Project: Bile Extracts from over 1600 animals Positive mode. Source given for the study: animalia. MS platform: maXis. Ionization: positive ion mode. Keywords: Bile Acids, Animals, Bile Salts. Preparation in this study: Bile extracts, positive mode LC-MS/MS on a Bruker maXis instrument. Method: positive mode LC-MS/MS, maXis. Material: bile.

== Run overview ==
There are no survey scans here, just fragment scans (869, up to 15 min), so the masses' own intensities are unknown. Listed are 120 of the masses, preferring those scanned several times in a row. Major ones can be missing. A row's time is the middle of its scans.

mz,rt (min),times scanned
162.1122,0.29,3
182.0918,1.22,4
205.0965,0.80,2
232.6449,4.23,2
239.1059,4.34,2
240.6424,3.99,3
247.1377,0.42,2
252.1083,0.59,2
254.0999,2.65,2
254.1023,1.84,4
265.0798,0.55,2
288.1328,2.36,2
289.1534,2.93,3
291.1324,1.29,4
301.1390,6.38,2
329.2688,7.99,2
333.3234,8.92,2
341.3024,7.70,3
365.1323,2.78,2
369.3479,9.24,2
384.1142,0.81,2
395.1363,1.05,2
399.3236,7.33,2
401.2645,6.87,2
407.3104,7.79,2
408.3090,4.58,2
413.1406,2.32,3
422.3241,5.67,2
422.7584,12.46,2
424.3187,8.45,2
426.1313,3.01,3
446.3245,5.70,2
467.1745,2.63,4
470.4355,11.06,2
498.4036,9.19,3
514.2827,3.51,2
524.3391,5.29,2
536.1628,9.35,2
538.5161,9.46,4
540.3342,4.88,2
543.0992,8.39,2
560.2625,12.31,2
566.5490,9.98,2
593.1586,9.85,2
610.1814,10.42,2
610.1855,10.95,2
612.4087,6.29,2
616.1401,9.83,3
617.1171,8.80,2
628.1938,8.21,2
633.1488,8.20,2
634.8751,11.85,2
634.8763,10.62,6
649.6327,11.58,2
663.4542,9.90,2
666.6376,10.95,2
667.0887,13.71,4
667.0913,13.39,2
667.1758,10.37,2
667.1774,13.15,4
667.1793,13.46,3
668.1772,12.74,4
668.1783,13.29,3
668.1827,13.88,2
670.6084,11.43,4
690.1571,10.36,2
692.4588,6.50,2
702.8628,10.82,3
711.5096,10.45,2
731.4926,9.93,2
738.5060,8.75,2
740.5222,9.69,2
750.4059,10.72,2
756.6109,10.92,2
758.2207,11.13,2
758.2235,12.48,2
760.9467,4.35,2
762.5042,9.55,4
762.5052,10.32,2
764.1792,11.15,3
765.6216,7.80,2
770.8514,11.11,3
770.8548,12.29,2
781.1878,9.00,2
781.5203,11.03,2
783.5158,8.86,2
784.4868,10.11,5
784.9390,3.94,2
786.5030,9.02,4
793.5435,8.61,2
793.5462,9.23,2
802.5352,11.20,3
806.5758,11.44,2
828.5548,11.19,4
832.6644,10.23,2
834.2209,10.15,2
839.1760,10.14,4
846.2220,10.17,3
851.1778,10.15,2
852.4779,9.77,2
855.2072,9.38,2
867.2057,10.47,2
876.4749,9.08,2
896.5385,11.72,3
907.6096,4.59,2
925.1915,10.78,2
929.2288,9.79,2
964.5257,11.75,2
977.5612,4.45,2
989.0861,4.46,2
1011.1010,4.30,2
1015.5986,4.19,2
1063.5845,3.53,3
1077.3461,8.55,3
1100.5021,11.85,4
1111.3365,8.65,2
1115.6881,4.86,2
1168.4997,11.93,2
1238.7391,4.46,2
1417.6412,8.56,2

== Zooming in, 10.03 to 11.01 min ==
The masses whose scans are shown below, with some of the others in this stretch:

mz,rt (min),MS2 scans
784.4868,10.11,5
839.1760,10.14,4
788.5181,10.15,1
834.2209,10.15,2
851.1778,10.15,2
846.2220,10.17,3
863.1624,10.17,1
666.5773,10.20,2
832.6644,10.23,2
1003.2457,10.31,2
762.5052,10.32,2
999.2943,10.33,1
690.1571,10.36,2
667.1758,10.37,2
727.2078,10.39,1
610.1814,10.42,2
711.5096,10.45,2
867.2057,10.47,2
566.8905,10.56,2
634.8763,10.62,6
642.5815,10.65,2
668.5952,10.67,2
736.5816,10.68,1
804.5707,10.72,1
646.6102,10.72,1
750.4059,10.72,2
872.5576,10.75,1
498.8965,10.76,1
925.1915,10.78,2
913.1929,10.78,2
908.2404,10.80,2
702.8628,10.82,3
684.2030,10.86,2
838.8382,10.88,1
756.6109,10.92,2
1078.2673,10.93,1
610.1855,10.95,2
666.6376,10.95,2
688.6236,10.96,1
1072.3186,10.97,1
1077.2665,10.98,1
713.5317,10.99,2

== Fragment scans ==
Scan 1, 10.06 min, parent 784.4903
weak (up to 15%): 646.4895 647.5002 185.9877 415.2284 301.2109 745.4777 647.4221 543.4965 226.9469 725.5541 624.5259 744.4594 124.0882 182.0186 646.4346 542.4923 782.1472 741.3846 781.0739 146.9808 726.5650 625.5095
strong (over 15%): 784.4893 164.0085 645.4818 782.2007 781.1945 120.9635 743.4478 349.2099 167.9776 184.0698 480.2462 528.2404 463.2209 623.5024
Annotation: A weak lead: PE 38:7, C43H72NO8P, [M+Na]+. Another ion of the same compound would help confirm this.
Fragment ions:
  784.4893 = C43H72NNaO8P+ precursor
  743.4478 = C40H67NNaO8P+•
  647.5002 = C41H68NaO4+
  542.4923 = C36H64NO2+
  301.2109 = C18H30NaO2+
  182.0186 = C2H10NNaO5P+
  164.0085 = C2H8NNaO4P+
  146.9808 = C2H5NaO4P+

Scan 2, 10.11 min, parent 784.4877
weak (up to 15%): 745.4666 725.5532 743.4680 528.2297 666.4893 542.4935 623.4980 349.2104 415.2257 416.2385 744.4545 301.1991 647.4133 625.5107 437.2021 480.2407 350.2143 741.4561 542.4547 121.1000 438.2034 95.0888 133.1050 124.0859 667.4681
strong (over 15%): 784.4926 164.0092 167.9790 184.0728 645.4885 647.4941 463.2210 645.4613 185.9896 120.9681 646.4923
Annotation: Level 4: C45H71NO8P+.
Fragment ions:
  784.4926 = C45H71NO8P+ precursor
  745.4666 = C42H68NO8P+•
  744.4545 = C42H67NO8P+
  645.4885 = C43H65O4+
  645.4613 = C39H66O5P+
  623.4980 = C41H67O4+
  542.4935 = C36H64NO2+
  542.4547 = C35H60NO3+
  480.2407 = C29H37O4P+•
  463.2210 = C25H36O6P+
  438.2034 = C22H33NO6P+
  415.2257 = C28H31O3+
  349.2104 = C17H34O5P+
  301.1991 = C16H29O5+
  184.0728 = C5H15NO4P+
  164.0092 = C4H7NO4P+
  121.1000 = C9H13+
  120.9681 = C2H2O4P+

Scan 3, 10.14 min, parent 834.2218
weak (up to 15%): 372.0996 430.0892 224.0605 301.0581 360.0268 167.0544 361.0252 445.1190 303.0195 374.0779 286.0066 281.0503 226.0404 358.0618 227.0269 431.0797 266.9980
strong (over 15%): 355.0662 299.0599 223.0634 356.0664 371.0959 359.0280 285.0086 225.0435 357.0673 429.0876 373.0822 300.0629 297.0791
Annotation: Reads as siloxane background ion.

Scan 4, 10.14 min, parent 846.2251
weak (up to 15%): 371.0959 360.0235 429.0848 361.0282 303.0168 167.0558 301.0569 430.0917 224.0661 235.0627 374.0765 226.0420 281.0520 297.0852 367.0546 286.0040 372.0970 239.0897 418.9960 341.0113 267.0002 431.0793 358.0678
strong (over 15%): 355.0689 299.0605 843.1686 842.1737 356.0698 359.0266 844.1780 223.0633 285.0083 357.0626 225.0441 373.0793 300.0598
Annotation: Reads as siloxane background ion.

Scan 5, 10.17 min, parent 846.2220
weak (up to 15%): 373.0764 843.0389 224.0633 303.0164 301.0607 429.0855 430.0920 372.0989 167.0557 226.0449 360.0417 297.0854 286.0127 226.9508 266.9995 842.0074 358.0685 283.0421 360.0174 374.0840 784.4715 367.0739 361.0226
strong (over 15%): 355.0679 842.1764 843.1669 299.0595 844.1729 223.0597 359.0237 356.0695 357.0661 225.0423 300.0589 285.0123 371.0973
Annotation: Reads as siloxane background ion.

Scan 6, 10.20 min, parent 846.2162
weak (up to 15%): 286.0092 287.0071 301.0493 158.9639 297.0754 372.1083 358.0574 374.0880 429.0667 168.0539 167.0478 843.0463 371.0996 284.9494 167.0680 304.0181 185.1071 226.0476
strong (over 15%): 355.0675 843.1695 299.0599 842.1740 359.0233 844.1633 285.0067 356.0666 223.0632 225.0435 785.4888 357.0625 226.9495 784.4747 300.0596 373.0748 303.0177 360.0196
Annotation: Reads as siloxane background ion.

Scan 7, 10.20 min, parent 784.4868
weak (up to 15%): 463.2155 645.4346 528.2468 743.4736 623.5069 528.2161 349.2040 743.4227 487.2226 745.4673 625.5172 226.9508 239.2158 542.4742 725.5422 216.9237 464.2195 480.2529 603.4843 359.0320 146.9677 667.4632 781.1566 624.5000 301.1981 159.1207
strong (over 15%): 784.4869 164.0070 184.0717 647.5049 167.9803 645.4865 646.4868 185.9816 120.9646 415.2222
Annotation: The ion is best explained as C45H71NO8P+.
Fragment ions:
  784.4869 = C45H71NO8P+ precursor
  745.4673 = C42H68NO8P+•
  647.5049 = C43H67O4+
  645.4865 = C43H65O4+
  625.5172 = C41H69O4+
  542.4742 = C32H64NO5+
  528.2468 = C29H39NO6P+
  487.2226 = C27H36O6P+
  301.1981 = C16H29O5+
  184.0717 = C5H15NO4P+

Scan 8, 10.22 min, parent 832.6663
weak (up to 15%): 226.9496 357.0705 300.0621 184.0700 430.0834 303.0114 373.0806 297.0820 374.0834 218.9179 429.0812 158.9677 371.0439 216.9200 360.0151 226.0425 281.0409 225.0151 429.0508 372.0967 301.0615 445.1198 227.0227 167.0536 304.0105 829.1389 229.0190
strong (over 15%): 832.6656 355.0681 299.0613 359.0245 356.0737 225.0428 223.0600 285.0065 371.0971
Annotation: Reads as siloxane background ion.

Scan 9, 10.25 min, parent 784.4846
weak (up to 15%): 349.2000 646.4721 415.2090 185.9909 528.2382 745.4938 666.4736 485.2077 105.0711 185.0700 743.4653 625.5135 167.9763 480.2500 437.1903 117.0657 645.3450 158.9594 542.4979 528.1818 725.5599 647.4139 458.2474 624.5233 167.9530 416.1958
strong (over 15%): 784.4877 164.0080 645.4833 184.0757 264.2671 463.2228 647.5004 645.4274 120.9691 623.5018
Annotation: A weak lead: PE 38:7, C43H72NO8P, [M+Na]+. Another ion of the same compound would help confirm this.
Fragment ions:
  784.4877 = C43H72NNaO8P+ precursor
  743.4653 = C43H68O8P+
  647.4139 = C39H61NaO4P+
  645.3450 = C34H55NaO8P+
  480.2500 = C25H39NO6P+
  349.2000 = C20H29O5+
  264.2671 = C18H34N+
  185.9909 = C4H6NNaO4P+
  184.0757 = C12H10NO+
  164.0080 = C2H8NNaO4P+
  120.9691 = C2H2O4P+

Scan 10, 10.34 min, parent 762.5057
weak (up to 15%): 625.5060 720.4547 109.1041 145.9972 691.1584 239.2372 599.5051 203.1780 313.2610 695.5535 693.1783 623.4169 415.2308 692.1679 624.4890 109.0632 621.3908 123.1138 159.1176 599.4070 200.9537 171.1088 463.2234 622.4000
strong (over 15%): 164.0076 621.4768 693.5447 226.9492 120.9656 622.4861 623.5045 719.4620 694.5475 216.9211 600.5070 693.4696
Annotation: Tentative composition C43H73NO8P+.

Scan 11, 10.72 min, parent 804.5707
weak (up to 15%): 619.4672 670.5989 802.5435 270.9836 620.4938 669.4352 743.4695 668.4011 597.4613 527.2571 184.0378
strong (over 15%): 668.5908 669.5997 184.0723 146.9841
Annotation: A weak lead: PS 37:1, C43H82NO10P, [M+H]+.
Fragment ions:
  669.5997 = C41H81O6+
  620.4938 = C34H71NO6P+
  619.4672 = C34H68O7P+
  597.4613 = C35H66O5P+
  270.9836 = C6H8O10P+
  184.0723 = C5H15NO4P+
  146.9841 = C4H4O4P+

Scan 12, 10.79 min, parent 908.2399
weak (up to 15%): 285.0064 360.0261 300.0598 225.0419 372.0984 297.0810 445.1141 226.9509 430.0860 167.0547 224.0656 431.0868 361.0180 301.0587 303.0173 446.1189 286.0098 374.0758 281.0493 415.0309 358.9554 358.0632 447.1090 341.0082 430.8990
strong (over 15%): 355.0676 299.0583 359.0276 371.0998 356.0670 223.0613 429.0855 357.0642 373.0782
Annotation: Reads as siloxane background ion.

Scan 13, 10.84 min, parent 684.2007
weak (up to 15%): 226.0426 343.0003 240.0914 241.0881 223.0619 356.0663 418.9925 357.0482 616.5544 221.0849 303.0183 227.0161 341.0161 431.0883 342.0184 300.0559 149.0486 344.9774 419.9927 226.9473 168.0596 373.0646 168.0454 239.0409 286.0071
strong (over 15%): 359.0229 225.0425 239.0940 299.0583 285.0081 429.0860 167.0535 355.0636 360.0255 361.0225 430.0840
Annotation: Reads as siloxane background ion.

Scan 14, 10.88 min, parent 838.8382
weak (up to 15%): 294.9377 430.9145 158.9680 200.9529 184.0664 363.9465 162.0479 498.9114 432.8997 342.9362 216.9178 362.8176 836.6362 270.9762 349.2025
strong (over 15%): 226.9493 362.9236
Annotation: Reads as salt cluster ion.

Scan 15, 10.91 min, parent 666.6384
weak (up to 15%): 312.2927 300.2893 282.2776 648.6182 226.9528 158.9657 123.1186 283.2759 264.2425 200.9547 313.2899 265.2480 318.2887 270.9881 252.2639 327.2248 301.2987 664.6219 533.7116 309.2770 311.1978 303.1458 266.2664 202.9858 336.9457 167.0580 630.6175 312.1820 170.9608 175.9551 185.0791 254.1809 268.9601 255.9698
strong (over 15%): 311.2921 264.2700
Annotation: A weak lead: Cer 42:1;O3, C42H83NO4, [M+H]+.
Fragment ions:
  311.2921 = C20H39O2+
  309.2770 = C20H37O2+
  300.2893 = C18H38NO2+
  282.2776 = C18H36NO+

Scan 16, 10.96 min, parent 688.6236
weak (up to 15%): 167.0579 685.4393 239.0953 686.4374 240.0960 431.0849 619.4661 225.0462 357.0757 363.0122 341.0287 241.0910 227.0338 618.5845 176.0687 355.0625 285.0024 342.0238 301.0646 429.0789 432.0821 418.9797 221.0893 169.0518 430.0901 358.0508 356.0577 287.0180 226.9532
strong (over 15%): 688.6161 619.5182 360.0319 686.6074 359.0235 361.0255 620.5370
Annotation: Appears at about the same time as scan 15, and the two masses fit one molecule, C42H83NO4, as [M+H]+ there and [M+Na]+ here. That would make the ion C42H83NNaO4+.

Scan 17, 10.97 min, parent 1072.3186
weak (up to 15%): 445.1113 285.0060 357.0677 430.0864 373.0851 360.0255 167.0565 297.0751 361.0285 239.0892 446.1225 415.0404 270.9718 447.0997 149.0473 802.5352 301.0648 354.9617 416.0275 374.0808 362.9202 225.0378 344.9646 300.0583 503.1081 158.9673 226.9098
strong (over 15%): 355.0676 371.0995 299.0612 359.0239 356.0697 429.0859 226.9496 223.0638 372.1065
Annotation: Reads as siloxane background ion.

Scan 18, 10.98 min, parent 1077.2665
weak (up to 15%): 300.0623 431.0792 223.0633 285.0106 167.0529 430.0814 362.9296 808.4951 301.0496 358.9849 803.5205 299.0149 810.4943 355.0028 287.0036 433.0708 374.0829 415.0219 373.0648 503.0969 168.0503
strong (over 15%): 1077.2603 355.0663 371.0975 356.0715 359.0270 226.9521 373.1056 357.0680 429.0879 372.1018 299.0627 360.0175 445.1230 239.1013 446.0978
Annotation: Reads as siloxane background ion. This scan alone may not settle the call.

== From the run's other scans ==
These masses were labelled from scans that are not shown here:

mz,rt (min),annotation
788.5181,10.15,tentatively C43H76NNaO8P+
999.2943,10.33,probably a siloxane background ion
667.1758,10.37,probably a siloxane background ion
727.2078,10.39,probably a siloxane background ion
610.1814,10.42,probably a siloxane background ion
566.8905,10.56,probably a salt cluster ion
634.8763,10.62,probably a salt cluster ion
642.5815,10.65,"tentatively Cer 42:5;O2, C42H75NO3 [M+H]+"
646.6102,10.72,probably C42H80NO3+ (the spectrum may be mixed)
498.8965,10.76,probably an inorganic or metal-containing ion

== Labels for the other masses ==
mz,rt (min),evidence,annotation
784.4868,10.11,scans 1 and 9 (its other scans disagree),"tentatively PE 38:7, C43H72NO8P [M+Na]+"
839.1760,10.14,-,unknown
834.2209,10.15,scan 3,probably a siloxane background ion
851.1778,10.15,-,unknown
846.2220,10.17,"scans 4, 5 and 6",probably a siloxane background ion
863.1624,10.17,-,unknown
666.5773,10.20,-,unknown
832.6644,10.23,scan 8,probably a siloxane background ion
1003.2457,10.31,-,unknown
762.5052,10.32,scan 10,tentatively C43H73NO8P+
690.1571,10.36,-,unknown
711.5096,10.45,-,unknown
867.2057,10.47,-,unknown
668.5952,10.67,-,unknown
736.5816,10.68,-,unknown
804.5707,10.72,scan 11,"tentatively PS 37:1, C43H82NO10P [M+H]+"
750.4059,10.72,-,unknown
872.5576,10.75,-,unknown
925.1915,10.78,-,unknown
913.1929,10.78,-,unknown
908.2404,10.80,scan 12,probably a siloxane background ion
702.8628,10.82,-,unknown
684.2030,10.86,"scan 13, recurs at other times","probably a siloxane background ion (perhaps background, or a peak's tail)"
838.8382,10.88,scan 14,probably a salt cluster ion
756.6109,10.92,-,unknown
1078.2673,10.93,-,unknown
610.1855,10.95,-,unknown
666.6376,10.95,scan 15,"tentatively Cer 42:1;O3, C42H83NO4 [M+H]+"
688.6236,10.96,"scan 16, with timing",probably [M+Na]+ of the molecule that gives 666.6376 (tentatively Cer 42:1;O3)
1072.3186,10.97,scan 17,probably a siloxane background ion
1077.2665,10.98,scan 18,probably a siloxane background ion
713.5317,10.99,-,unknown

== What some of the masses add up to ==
- At 10.95 min, 2 masses probably come from one molecule, tentatively Cer 42:1;O3 (C42H83NO4): 666.6376 [M+H]+ and 688.6236 [M+Na]+.